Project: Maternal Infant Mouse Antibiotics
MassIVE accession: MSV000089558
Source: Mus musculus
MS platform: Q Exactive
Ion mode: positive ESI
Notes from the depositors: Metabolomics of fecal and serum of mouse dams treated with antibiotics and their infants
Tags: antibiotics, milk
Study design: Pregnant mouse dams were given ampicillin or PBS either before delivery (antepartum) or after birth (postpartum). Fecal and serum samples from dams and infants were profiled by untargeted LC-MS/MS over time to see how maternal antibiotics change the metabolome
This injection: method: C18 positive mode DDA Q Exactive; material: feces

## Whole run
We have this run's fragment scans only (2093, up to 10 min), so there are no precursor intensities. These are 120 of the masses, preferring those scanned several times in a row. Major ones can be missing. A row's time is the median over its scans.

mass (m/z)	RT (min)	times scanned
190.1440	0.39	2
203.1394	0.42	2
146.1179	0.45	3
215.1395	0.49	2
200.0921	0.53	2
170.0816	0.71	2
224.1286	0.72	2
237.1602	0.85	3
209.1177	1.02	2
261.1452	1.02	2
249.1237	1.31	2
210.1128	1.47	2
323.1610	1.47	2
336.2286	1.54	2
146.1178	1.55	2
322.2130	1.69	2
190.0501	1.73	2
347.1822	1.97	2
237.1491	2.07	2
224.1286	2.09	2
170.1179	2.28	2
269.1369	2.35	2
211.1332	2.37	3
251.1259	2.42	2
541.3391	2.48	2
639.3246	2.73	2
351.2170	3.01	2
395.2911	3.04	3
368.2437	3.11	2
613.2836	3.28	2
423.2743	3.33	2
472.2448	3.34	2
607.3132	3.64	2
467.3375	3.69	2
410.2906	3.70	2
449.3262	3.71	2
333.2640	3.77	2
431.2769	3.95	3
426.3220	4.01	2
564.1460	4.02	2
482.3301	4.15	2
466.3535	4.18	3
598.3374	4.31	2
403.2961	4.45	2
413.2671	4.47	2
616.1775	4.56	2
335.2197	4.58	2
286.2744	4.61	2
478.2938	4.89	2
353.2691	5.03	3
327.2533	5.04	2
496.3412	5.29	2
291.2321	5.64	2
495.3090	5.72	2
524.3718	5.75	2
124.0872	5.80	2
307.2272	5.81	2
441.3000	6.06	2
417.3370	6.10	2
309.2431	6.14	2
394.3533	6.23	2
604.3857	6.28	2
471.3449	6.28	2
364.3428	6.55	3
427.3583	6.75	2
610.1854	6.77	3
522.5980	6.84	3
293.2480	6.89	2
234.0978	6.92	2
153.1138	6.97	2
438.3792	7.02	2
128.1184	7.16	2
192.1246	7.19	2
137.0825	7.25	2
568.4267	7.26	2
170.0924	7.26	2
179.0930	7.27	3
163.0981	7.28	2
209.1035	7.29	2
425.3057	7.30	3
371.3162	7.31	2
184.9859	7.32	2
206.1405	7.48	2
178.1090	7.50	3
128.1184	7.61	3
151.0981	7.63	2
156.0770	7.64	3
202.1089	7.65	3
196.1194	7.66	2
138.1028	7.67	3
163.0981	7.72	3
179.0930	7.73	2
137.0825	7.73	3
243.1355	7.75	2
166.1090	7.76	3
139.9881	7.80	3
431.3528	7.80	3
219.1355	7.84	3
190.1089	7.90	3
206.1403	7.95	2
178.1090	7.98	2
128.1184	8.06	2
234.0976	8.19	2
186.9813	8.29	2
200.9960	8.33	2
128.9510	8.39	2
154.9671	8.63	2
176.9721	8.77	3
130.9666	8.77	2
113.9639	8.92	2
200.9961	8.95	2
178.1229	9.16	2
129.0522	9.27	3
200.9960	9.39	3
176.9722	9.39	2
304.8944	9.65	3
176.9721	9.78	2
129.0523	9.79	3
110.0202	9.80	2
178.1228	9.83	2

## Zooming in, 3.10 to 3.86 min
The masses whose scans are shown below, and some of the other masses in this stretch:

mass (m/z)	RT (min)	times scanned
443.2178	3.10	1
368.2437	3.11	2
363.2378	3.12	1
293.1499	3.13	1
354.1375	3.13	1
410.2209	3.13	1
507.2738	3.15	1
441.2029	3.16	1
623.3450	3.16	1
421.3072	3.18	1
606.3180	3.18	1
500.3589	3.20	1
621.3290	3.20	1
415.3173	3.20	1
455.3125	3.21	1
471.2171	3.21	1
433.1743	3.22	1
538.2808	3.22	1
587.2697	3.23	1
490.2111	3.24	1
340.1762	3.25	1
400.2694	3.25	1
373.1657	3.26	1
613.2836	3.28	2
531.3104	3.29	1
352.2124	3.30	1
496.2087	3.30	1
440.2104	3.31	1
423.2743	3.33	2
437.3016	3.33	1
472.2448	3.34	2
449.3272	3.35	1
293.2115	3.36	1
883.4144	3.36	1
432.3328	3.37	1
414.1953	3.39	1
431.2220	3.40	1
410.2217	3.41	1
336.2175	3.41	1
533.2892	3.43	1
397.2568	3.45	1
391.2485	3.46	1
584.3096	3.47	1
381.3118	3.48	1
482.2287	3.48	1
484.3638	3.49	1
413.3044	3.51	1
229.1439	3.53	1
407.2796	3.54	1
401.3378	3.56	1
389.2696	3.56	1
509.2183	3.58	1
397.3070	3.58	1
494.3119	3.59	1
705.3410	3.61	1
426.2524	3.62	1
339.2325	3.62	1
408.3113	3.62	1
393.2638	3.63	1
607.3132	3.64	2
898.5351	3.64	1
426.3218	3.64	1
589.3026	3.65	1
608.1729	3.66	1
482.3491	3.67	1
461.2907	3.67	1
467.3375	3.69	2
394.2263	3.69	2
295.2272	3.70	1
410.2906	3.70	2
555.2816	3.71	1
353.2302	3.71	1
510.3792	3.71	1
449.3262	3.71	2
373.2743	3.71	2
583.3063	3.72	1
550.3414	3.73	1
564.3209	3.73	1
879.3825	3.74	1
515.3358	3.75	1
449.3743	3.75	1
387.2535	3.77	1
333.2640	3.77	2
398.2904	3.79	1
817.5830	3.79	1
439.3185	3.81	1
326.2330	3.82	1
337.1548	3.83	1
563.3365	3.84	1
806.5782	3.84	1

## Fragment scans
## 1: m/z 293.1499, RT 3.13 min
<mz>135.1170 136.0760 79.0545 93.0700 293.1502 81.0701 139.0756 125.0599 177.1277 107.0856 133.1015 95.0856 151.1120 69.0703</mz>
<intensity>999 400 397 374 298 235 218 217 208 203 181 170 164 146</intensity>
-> Tentative composition C15H21N2O4+. This ion alone may not settle the call. Estimated probability 0.76.
Fragment ions: 293.1502 precursor; 177.1277 C12H17O+; 151.1120 C10H15O+; 139.0756 C8H11O2+; 136.0760 C8H10NO+; 135.1170 C10H15+; 133.1015 C10H13+; 125.0599 C7H9O2+; 107.0856 C8H11+; 95.0856 C7H11+; 93.0700 C7H9+; 81.0701 C6H9+; 79.0545 C6H7+; 69.0703 C5H9+

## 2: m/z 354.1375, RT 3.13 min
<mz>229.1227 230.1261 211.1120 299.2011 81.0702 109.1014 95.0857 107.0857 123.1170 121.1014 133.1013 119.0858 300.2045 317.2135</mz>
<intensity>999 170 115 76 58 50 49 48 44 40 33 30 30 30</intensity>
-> By mass alone: 109.1014 C8H13+, 81.0702 C6H9+. Candidate ion formulas, none certain: C17H24NO5S+, score 0.35; C19H21N3O2P+, score 0.13. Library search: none.

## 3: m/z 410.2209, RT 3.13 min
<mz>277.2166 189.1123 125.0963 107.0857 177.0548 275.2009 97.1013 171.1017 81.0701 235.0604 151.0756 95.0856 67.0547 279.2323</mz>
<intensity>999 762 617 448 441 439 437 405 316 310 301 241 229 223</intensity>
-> By mass alone: 171.1017 C9H15O3+, 151.0756 C9H11O2+, 125.0963 C8H13O+, 107.0857 C8H11+, 97.1013 C7H13+, 95.0856 C7H11+, 81.0701 C6H9+, 67.0547 C5H7+. No formula scored well. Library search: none.

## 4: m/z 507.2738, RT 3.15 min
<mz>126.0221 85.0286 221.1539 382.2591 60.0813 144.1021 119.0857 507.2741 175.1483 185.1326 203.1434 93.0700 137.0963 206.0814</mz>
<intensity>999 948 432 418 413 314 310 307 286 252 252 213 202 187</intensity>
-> C23H43N2O8S+; most likely C23H42N2O8S as [M+H]+. No structure assigned. Estimated probability 0.77.
Fragment ions: 507.2741 precursor; 382.2591 C21H36NO5+; 221.1539 C14H21O2+; 206.0814 C11H12NO3+; 203.1434 C14H19O+; 185.1326 C14H17+; 175.1483 C13H19+; 144.1021 C7H14NO2+; 137.0963 C9H13O+; 126.0221 C2H8NO3S+; 119.0857 C9H11+; 93.0700 C7H9+; 85.0286 C4H5O2+; 60.0813 C3H10N+
Chance of each structure for C23H42N2O8S [M+H]+: C[N+](C)(C)CC(CC(=O)[O-])OC(=O)CCCCCCCC=CCCCC(=O)NCCS(=O)(=O)O (in silico): 0.11; other: 0.89

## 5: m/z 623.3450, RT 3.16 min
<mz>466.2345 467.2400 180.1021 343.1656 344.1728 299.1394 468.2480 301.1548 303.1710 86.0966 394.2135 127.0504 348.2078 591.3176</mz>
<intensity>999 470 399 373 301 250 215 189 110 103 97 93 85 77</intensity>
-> Tentative composition C34H47N4O7+. Estimated probability 0.66.
Fragment ions: 591.3176 C33H43N4O6+; 466.2345 C26H32N3O5+; 394.2135 C23H28N3O3+; 348.2078 C22H26N3O+; 344.1728 C19H24N2O4+•; 343.1656 C19H23N2O4+; 303.1710 C17H23N2O3+; 301.1548 C17H21N2O3+; 299.1394 C17H19N2O3+; 180.1021 C10H14NO2+; 127.0504 C5H7N2O2+; 86.0966 C5H12N+

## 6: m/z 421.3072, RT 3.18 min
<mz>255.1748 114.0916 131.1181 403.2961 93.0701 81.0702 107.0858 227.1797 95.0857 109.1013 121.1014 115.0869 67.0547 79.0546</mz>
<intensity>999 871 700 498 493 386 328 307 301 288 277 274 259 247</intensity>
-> Precursor loses H2O to 403.2961. Candidate ion formulas, none certain: C24H41N2O4+, score 0.70. Top candidate: [M+H]+ of C24H40N2O4. Assuming C24H41N2O4+: peaks explained: 403.2961 C24H39N2O3+, 227.1797 C17H23+, 131.1181 C6H15N2O+, 115.0869 C5H11N2O+, 114.0916 C6H12NO+, 109.1013 C8H13+, 107.0858 C8H11+, 95.0857 C7H11+, 93.0701 C7H9+, 81.0702 C6H9+, 79.0546 C6H7+, 67.0547 C5H7+. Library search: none. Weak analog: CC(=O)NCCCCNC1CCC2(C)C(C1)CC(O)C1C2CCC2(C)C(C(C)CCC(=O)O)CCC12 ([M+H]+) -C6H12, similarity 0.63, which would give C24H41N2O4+.

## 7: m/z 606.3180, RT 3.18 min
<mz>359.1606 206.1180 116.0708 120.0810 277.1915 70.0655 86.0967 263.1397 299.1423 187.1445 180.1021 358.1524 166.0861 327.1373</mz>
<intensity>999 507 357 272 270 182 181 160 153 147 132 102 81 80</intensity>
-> By mass alone: 120.0810 C8H10N+, 116.0708 C5H10NO2+, 86.0967 C5H12N+, 70.0655 C4H8N+. Often a marker: 120.0810 (phenylalanine immonium), 86.0967 (leucine or isoleucine immonium), 70.0655 (proline immonium); isomers are possible. Candidate ion formulas, none certain: C34H44N3O7+, score 0.32. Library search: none.

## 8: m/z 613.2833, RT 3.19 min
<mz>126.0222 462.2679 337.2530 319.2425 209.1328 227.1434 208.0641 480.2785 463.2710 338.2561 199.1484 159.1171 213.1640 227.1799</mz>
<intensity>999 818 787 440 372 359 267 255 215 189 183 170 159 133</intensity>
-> Tentatively 3-Sulfocholyltaurine, CC(CCC(=O)NCCS(=O)(=O)O)C1CCC2C3C(O)CC4CC(OS(=O)(=O)O)CCC4(C)C3CC(O)C12C or a related isomer (C26H45NO10S2, [M+NH4]+). Estimated probability 0.52.
Fragment ions: 227.1799 C17H23+; 227.1434 C16H19O+; 213.1640 C16H21+; 208.0641 C7H14NO4S+; 199.1484 C15H19+; 159.1171 C12H15+; 126.0222 C2H8NO3S+
Chance of each structure for C26H45NO10S2 [M+NH4]+: 3-Sulfocholyltaurine, CC(CCC(=O)NCCS(=O)(=O)O)C1CCC2C3C(O)CC4CC(OS(=O)(=O)O)CCC4(C)C3CC(O)C12C: 0.36; CC(CCC(=O)NCCS(=O)(=O)O)C1CCC2C3C(OS(=O)(=O)O)CC4CC(O)CCC4(C)C3CC(O)C12C: 0.10; other: 0.54

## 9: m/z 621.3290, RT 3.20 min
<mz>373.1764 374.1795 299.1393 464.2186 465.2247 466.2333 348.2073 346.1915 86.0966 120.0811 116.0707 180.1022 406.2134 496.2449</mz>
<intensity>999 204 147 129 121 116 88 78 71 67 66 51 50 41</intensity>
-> Tentative composition C34H45N4O7+. Estimated probability 0.74.
Fragment ions: 496.2449 C27H34N3O6+; 466.2333 C26H32N3O5+; 464.2186 C26H30N3O5+; 406.2134 C24H28N3O3+; 373.1764 C20H25N2O5+; 348.2073 C22H26N3O+; 346.1915 C22H24N3O+; 299.1393 C17H19N2O3+; 180.1022 C10H14NO2+; 120.0811 C8H10N+; 116.0707 C5H10NO2+; 86.0966 C5H12N+

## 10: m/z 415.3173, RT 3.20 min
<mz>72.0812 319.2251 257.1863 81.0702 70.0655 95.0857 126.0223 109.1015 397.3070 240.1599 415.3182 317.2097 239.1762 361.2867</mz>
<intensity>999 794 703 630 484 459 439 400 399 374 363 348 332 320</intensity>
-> C22H43N2O5+; most likely C22H42N2O5 as [M+H]+. No structure assigned. This scan alone may not settle the call. Estimated probability 0.82.
Fragment ions: 415.3182 precursor; 397.3070 C22H41N2O4+; 361.2867 C22H37N2O2+; 257.1863 C13H25N2O3+; 240.1599 C13H22NO3+; 239.1762 C13H23N2O2+; 109.1015 C8H13+; 95.0857 C7H11+; 81.0702 C6H9+; 72.0812 C4H10N+; 70.0655 C4H8N+

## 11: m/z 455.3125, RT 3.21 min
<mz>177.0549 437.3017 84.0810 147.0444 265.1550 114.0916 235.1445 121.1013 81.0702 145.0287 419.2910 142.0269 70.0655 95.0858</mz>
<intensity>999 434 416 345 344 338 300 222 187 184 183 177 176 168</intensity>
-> Precursor loses H2O to 437.3017, 2 H2O to 419.2910. By mass alone: 114.0916 C6H12NO+, 95.0858 C7H11+, 84.0810 C5H10N+, 81.0702 C6H9+, 70.0655 C4H8N+. Often a marker: 84.0810 (lysine or pipecolate immonium), 70.0655 (proline immonium); isomers are possible. No formula scored well. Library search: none.

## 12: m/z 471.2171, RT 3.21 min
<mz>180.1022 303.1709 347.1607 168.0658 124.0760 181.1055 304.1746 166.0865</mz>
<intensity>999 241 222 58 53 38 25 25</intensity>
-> By mass alone: 168.0658 C8H10NO3+, 124.0760 C7H10NO+. Candidate ion formulas, none certain: C22H35N2O7S+, score 0.16. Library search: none.

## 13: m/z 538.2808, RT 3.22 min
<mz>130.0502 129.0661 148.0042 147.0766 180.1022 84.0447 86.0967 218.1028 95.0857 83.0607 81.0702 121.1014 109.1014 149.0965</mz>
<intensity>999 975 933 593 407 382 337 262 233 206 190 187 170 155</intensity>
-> C26H45NNaO7S+; most likely C26H45NO7S as [M+Na]+. No structure assigned. This ion alone may not settle the call. Estimated probability 0.82.
Fragment ions: 218.1028 C9H16NO5+; 180.1022 C10H14NO2+; 149.0965 C10H13O+; 130.0502 C5H8NO3+; 109.1014 C8H13+; 95.0857 C7H11+; 86.0967 C5H12N+; 84.0447 C4H6NO+; 81.0702 C6H9+

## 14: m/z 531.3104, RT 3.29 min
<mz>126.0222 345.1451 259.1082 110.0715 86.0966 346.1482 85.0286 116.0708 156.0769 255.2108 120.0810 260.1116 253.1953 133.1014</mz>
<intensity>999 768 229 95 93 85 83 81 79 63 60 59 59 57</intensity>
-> C26H47N2O7S+; most likely C26H43NO7S as [M+NH4]+. No structure assigned. This scan alone may not settle the call. Estimated probability 0.91.
Fragment ions: 259.1082 C14H15N2O3+; 255.2108 C19H27+; 253.1953 C19H25+; 133.1014 C10H13+; 126.0222 C2H8NO3S+; 120.0810 C8H10N+; 116.0708 C5H10NO2+; 86.0966 C5H12N+; 85.0286 C4H5O2+

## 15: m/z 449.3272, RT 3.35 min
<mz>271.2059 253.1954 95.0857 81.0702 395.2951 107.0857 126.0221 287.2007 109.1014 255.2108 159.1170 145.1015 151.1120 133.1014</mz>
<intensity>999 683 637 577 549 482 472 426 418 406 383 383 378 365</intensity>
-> Precursor loses 3 H2O to 395.2951. By mass alone: 159.1170 C12H15+, 151.1120 C10H15O+, 145.1015 C11H13+, 133.1014 C10H13+, 109.1014 C8H13+, 107.0857 C8H11+, 95.0857 C7H11+, 81.0702 C6H9+. No formula scored well. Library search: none.

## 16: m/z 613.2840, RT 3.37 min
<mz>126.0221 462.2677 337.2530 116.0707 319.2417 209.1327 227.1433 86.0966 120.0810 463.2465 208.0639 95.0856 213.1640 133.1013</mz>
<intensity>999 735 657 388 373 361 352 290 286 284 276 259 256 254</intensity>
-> Tentatively 3-Sulfocholyltaurine, CC(CCC(=O)NCCS(=O)(=O)O)C1CCC2C3C(O)CC4CC(OS(=O)(=O)O)CCC4(C)C3CC(O)C12C or a related isomer (C26H45NO10S2, [M+NH4]+). Estimated probability 0.51.
Fragment ions: 463.2465 C25H39N2O2S2+; 227.1433 C16H19O+; 213.1640 C16H21+; 208.0639 C7H14NO4S+; 133.1013 C10H13+; 126.0221 C2H8NO3S+; 120.0810 C8H10N+; 116.0707 C5H10NO2+; 95.0856 C7H11+; 86.0966 C5H12N+

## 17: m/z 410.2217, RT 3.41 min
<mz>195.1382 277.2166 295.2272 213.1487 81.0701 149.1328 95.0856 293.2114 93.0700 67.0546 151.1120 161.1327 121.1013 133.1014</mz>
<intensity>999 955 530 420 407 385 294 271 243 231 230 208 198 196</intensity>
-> Tentative composition C18H36NO7S+. This scan alone may not settle the call. Estimated probability 0.86.
Fragment ions: 213.1487 C12H21O3+; 195.1382 C12H19O2+; 161.1327 C12H17+; 151.1120 C10H15O+; 149.1328 C11H17+; 133.1014 C10H13+; 95.0856 C7H11+; 93.0700 C7H9+; 81.0701 C6H9+; 67.0546 C5H7+

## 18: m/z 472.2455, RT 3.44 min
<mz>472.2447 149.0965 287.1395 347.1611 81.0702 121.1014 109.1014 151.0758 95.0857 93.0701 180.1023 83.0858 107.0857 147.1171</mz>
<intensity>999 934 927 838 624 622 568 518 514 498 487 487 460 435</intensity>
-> By mass alone: 151.0758 C9H11O2+, 149.0965 C10H13O+, 147.1171 C11H15+, 109.1014 C8H13+, 107.0857 C8H11+, 95.0857 C7H11+, 93.0701 C7H9+, 83.0858 C6H11+, 81.0702 C6H9+. Candidate ion formulas, none certain: C25H34N3O6+, score 0.11. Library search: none.

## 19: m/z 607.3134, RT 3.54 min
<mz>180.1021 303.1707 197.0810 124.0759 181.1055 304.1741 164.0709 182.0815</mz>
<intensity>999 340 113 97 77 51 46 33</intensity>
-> Tentative composition C33H43N4O7+. Estimated probability 0.82. Likely class: Tetrapyrroles and derivatives.
Fragment ions: 303.1707 C17H23N2O3+; 197.0810 C10H13O4+; 180.1021 C10H14NO2+; 164.0709 C9H10NO2+; 124.0759 C7H10NO+

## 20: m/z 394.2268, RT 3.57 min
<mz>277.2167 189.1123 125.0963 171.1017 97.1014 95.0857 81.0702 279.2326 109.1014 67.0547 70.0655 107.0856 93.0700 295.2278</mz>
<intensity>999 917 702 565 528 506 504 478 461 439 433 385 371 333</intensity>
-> Composition C18H36NO6S+; not identified further. This scan alone may not settle the call. Estimated probability 0.95.
Fragment ions: 295.2278 C18H31O3+; 189.1123 C9H17O4+; 171.1017 C9H15O3+; 125.0963 C8H13O+; 109.1014 C8H13+; 107.0856 C8H11+; 97.1014 C7H13+; 95.0857 C7H11+; 93.0700 C7H9+; 81.0702 C6H9+; 67.0547 C5H7+

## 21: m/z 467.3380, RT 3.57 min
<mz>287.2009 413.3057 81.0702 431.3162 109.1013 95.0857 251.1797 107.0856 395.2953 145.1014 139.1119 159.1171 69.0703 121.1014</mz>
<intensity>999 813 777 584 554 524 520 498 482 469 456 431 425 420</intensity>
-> Precursor loses 2 H2O to 431.3162, 3 H2O to 413.3057. By mass alone: 159.1171 C12H15+, 145.1014 C11H13+, 139.1119 C9H15O+, 109.1013 C8H13+, 107.0856 C8H11+, 95.0857 C7H11+, 81.0702 C6H9+, 69.0703 C5H9+. No formula scored well. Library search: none.

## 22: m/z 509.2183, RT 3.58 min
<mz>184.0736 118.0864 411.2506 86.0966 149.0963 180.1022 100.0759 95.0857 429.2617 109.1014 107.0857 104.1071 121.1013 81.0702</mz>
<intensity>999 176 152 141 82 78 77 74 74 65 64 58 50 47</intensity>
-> By mass alone: 149.0963 C10H13O+, 118.0864 C5H12NO2+, 109.1014 C8H13+, 107.0857 C8H11+, 104.1071 C5H14NO+, 100.0759 C5H10NO+, 95.0857 C7H11+, 86.0966 C5H12N+. No formula scored well. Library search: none.

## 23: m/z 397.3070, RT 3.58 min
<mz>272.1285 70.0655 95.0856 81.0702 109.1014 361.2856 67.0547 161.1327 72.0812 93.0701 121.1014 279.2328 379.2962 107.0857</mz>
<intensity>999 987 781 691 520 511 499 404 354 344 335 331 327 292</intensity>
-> C22H41N2O4+; most likely C22H40N2O4 as [M+H]+. No structure assigned. Estimated probability 0.71.
Fragment ions: 379.2962 C22H39N2O3+; 361.2856 C22H37N2O2+; 279.2328 C18H31O2+; 161.1327 C12H17+; 109.1014 C8H13+; 107.0857 C8H11+; 95.0856 C7H11+; 93.0701 C7H9+; 81.0702 C6H9+; 72.0812 C4H10N+; 70.0655 C4H8N+; 67.0547 C5H7+

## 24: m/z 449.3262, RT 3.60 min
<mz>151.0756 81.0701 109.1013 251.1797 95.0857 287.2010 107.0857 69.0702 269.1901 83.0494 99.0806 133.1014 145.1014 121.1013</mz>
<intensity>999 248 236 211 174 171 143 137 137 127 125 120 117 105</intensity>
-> Tentative composition C27H45O5+. This ion alone may not settle the call. Estimated probability 0.66.
Fragment ions: 287.2010 C19H27O2+; 151.0756 C9H11O2+; 145.1014 C11H13+; 133.1014 C10H13+; 109.1013 C8H13+; 107.0857 C8H11+; 99.0806 C6H11O+; 95.0857 C7H11+; 83.0494 C5H7O+; 81.0701 C6H9+; 69.0702 C5H9+

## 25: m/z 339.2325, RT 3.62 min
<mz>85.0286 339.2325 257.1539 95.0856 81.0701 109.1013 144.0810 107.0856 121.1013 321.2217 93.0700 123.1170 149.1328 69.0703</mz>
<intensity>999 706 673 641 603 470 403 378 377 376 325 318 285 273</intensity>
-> Composition C23H31O2+; not identified further. This ion alone may not settle the call. Estimated probability 0.94.
Fragment ions: 339.2325 precursor; 321.2217 C23H29O+; 257.1539 C17H21O2+; 149.1328 C11H17+; 123.1170 C9H15+; 109.1013 C8H13+; 107.0856 C8H11+; 95.0856 C7H11+; 93.0700 C7H9+; 85.0286 C4H5O2+; 81.0701 C6H9+; 69.0703 C5H9+

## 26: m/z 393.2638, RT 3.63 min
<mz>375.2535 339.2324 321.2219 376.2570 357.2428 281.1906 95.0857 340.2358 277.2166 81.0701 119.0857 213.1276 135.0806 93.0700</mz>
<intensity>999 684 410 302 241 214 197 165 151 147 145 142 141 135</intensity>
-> Composition C23H37O5+; not identified further. Estimated probability 1.00.
Fragment ions: 375.2535 C23H35O4+; 357.2428 C23H33O3+; 339.2324 C23H31O2+; 321.2219 C23H29O+; 281.1906 C20H25O+; 277.2166 C18H29O2+; 213.1276 C15H17O+; 135.0806 C9H11O+; 119.0857 C9H11+; 95.0857 C7H11+; 93.0700 C7H9+; 81.0701 C6H9+

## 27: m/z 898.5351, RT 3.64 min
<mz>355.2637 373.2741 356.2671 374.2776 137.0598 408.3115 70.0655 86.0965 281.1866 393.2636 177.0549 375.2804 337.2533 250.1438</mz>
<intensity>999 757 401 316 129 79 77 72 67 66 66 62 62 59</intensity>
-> By mass alone: 137.0598 C8H9O2+, 86.0965 C5H12N+, 70.0655 C4H8N+. No formula scored well. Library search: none.

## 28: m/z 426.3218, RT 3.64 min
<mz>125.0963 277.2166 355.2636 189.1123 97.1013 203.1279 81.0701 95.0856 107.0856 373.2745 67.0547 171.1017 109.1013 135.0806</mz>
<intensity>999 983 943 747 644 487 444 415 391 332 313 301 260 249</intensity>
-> Tentative composition C24H44NO5+. Estimated probability 0.70.
Fragment ions: 373.2745 C24H37O3+; 355.2636 C24H35O2+; 277.2166 C18H29O2+; 203.1279 C10H19O4+; 189.1123 C9H17O4+; 171.1017 C9H15O3+; 135.0806 C9H11O+; 125.0963 C8H13O+; 109.1013 C8H13+; 107.0856 C8H11+; 97.1013 C7H13+; 95.0856 C7H11+; 81.0701 C6H9+; 67.0547 C5H7+

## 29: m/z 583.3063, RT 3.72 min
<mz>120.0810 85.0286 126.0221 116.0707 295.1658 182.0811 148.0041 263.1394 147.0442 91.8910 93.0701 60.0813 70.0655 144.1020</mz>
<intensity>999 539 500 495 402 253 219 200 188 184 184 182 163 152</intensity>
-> By mass alone: 144.1020 C7H14NO2+, 120.0810 C8H10N+, 116.0707 C5H10NO2+, 93.0701 C7H9+, 85.0286 C4H5O2+, 70.0655 C4H8N+, 60.0813 C3H10N+. Often a marker: 120.0810 (phenylalanine immonium), 85.0286 (the acylcarnitine marker), 70.0655 (proline immonium); isomers are possible. No formula scored well. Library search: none.

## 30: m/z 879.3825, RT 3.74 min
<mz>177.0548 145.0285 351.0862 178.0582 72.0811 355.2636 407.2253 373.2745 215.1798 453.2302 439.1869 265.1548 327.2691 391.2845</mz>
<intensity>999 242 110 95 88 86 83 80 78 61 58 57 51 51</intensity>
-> Composition C48H55N4O12+; not identified further. Estimated probability 0.92.
Fragment ions: 453.2302 C28H29N4O2+; 439.1869 C24H27N2O6+; 391.2845 C24H39O4+; 373.2745 C24H37O3+; 355.2636 C24H35O2+; 351.0862 C20H15O6+; 327.2691 C23H35O+; 265.1548 C14H21N2O3+; 215.1798 C16H23+; 177.0548 C10H9O3+; 145.0285 C9H5O2+; 72.0811 C4H10N+

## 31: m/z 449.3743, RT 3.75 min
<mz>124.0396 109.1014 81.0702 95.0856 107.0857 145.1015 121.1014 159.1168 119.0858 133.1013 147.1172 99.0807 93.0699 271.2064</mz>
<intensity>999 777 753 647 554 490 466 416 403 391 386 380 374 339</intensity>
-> By mass alone: 159.1168 C12H15+, 147.1172 C11H15+, 145.1015 C11H13+, 133.1013 C10H13+, 124.0396 C6H6NO2+, 119.0858 C9H11+, 109.1014 C8H13+, 107.0857 C8H11+, 99.0807 C6H11O+, 95.0856 C7H11+, 93.0699 C7H9+, 81.0702 C6H9+. No formula scored well. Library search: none.

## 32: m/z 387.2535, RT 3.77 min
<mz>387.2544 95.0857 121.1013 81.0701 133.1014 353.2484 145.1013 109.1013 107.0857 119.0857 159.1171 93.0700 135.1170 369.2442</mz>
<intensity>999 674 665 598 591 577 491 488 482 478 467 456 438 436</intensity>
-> Tentative composition C24H35O4+. Estimated probability 0.76.
Fragment ions: 387.2544 precursor; 159.1171 C12H15+; 145.1013 C11H13+; 135.1170 C10H15+; 133.1014 C10H13+; 119.0857 C9H11+; 109.1013 C8H13+; 107.0857 C8H11+; 95.0857 C7H11+; 93.0700 C7H9+; 81.0701 C6H9+

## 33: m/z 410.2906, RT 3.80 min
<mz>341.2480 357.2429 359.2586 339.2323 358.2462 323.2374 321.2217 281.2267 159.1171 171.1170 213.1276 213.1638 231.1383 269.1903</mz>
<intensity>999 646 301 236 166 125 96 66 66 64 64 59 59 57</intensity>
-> C23H40NO5+; most likely C23H36O5 as [M+NH4]+. No structure assigned.

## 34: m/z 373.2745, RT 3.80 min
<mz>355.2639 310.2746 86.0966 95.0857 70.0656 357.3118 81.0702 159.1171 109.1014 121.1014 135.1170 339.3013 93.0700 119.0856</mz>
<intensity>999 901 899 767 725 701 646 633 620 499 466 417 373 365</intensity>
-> Precursor loses H2O to 355.2639. By mass alone: 159.1171 C12H15+, 135.1170 C10H15+, 119.0856 C9H11+, 109.1014 C8H13+, 95.0857 C7H11+, 93.0700 C7H9+, 86.0966 C5H12N+, 81.0702 C6H9+, 70.0656 C4H8N+. Often a marker: 86.0966 (leucine or isoleucine immonium), 70.0656 (proline immonium); isomers are possible. No formula scored well. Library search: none.

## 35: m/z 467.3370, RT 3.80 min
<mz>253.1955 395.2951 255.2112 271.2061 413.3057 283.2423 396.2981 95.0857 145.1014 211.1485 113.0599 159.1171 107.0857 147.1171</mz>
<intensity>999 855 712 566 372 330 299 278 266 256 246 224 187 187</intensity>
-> C27H47O6+; most likely C27H46O6 as [M+H]+. No structure assigned. Estimated probability 0.98. Likely class: Steroids and steroid derivatives.
Fragment ions: 413.3057 C27H41O3+; 395.2951 C27H39O2+; 255.2112 C19H27+; 253.1955 C19H25+; 211.1485 C16H19+; 159.1171 C12H15+; 147.1171 C11H15+; 145.1014 C11H13+; 113.0599 C6H9O2+; 107.0857 C8H11+; 95.0857 C7H11+
Chance of each structure for C27H46O6 [M+H]+: CC(CCC(O)C(C)C1C(O)CC2C3C(O)CC4CC(O)CCC4(C)C3CCC21C)C(=O)O: 0.23; CC(CCC(O)C(C)C1CCC2C3C(O)CC4CC(O)CCC4(C)C3CC(O)C12C)C(=O)O: 0.13; CC(CCC(O)C(C)C1CC(O)C2C3C(O)CC4CC(O)CCC4(C)C3CCC12C)C(=O)O: 0.05; other: 0.59

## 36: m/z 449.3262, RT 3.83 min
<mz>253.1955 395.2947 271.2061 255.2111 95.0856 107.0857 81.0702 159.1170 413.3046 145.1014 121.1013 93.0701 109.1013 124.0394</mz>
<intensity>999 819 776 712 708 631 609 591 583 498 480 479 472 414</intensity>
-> Tentative composition C27H45O5+. Estimated probability 0.50.
Fragment ions: 413.3046 C27H41O3+; 395.2947 C27H39O2+; 271.2061 C19H27O+; 255.2111 C19H27+; 159.1170 C12H15+; 145.1014 C11H13+; 109.1013 C8H13+; 107.0857 C8H11+; 95.0856 C7H11+; 93.0701 C7H9+; 81.0702 C6H9+
Chance of each structure for C27H46O6 [M+H-H2O]+: CC(CCC(O)C(C)C1C(O)CC2C3C(O)CC4CC(O)CCC4(C)C3CCC21C)C(=O)O: 0.14; other: 0.86

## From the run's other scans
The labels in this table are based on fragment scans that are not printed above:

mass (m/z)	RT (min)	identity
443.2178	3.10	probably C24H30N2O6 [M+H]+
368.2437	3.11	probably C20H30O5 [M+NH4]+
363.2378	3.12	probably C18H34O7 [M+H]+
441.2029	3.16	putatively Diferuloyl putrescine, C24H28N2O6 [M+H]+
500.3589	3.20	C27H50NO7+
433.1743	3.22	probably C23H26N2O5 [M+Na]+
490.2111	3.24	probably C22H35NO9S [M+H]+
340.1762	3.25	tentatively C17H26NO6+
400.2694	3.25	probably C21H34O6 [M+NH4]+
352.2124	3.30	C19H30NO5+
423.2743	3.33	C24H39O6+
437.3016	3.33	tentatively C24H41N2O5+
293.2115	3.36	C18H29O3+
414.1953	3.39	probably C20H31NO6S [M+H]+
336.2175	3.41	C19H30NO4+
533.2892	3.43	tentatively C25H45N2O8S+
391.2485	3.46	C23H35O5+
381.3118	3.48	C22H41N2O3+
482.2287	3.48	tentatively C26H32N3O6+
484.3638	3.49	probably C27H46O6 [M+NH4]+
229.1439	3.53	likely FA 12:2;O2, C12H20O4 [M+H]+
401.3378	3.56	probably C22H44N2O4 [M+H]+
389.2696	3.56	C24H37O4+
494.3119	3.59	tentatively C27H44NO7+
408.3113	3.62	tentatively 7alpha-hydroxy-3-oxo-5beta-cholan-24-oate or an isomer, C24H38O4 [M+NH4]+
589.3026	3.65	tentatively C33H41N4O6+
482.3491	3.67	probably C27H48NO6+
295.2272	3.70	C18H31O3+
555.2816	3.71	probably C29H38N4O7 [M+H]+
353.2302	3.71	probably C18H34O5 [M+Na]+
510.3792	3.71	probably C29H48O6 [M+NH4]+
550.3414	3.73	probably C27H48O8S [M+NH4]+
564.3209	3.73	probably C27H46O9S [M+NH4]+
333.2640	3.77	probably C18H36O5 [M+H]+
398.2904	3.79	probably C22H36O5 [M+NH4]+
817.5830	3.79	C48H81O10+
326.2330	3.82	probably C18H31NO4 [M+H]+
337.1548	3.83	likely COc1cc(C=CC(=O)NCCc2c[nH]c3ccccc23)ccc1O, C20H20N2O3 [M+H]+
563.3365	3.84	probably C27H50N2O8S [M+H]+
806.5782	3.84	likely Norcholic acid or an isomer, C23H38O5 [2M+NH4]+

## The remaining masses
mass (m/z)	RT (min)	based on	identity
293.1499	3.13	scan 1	tentatively C15H21N2O4+
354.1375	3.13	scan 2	unlabelled
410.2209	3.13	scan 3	unlabelled
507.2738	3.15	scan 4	probably C23H42N2O8S [M+H]+
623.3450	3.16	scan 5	tentatively C34H47N4O7+
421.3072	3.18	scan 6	unlabelled
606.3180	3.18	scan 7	unlabelled
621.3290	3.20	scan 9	tentatively C34H45N4O7+
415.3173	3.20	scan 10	probably C22H42N2O5 [M+H]+
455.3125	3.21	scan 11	unlabelled
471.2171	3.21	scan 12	unlabelled
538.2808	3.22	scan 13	probably C26H45NO7S [M+Na]+
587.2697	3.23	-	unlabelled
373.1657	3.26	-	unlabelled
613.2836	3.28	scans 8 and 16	tentatively 3-Sulfocholyltaurine or an isomer, C26H45NO10S2 [M+NH4]+
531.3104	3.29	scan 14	probably C26H43NO7S [M+NH4]+
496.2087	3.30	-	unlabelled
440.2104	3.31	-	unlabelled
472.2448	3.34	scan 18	unlabelled
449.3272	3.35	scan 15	unlabelled
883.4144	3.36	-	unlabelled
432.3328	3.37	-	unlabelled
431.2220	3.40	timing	probably [M+NH4]+ of the molecule that gives 414.1953 (C20H31NO6S)
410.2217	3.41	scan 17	tentatively C18H36NO7S+
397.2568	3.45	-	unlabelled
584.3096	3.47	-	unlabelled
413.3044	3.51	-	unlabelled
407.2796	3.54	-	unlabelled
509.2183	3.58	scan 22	unlabelled
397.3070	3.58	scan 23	probably C22H40N2O4 [M+H]+
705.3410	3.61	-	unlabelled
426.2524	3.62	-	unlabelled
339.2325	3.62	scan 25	probably C23H31O2+
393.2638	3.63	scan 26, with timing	probably [M+H]+ of the molecule that gives 410.2906 (C23H36O5)
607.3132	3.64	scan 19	tentatively C33H43N4O7+
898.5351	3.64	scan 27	unlabelled
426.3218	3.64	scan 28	tentatively C24H44NO5+
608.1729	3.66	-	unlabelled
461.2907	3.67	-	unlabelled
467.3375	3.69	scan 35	probably C27H46O6 [M+H]+
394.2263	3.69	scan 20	probably C18H36NO6S+
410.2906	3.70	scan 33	probably C23H36O5 [M+NH4]+
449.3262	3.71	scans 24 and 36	tentatively C27H45O5+
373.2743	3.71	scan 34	unlabelled
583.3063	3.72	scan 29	unlabelled
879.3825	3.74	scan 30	C48H55N4O12+
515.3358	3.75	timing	probably [M+Na]+ of the molecule that gives 510.3792 (C29H48O6)
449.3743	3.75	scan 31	unlabelled
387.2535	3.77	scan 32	tentatively C24H35O4+
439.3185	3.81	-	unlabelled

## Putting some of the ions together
- At 3.39 min, 2 masses probably come from one molecule, C20H31NO6S: 414.1953 [M+H]+ and 431.2220 [M+NH4]+.
- At 3.70 min, 2 masses probably come from one molecule, C23H36O5: 410.2906 [M+NH4]+ and 393.2638 [M+H]+.
- At 3.71 min, 2 masses probably come from one molecule, C29H48O6: 510.3792 [M+NH4]+ and 515.3358 [M+Na]+.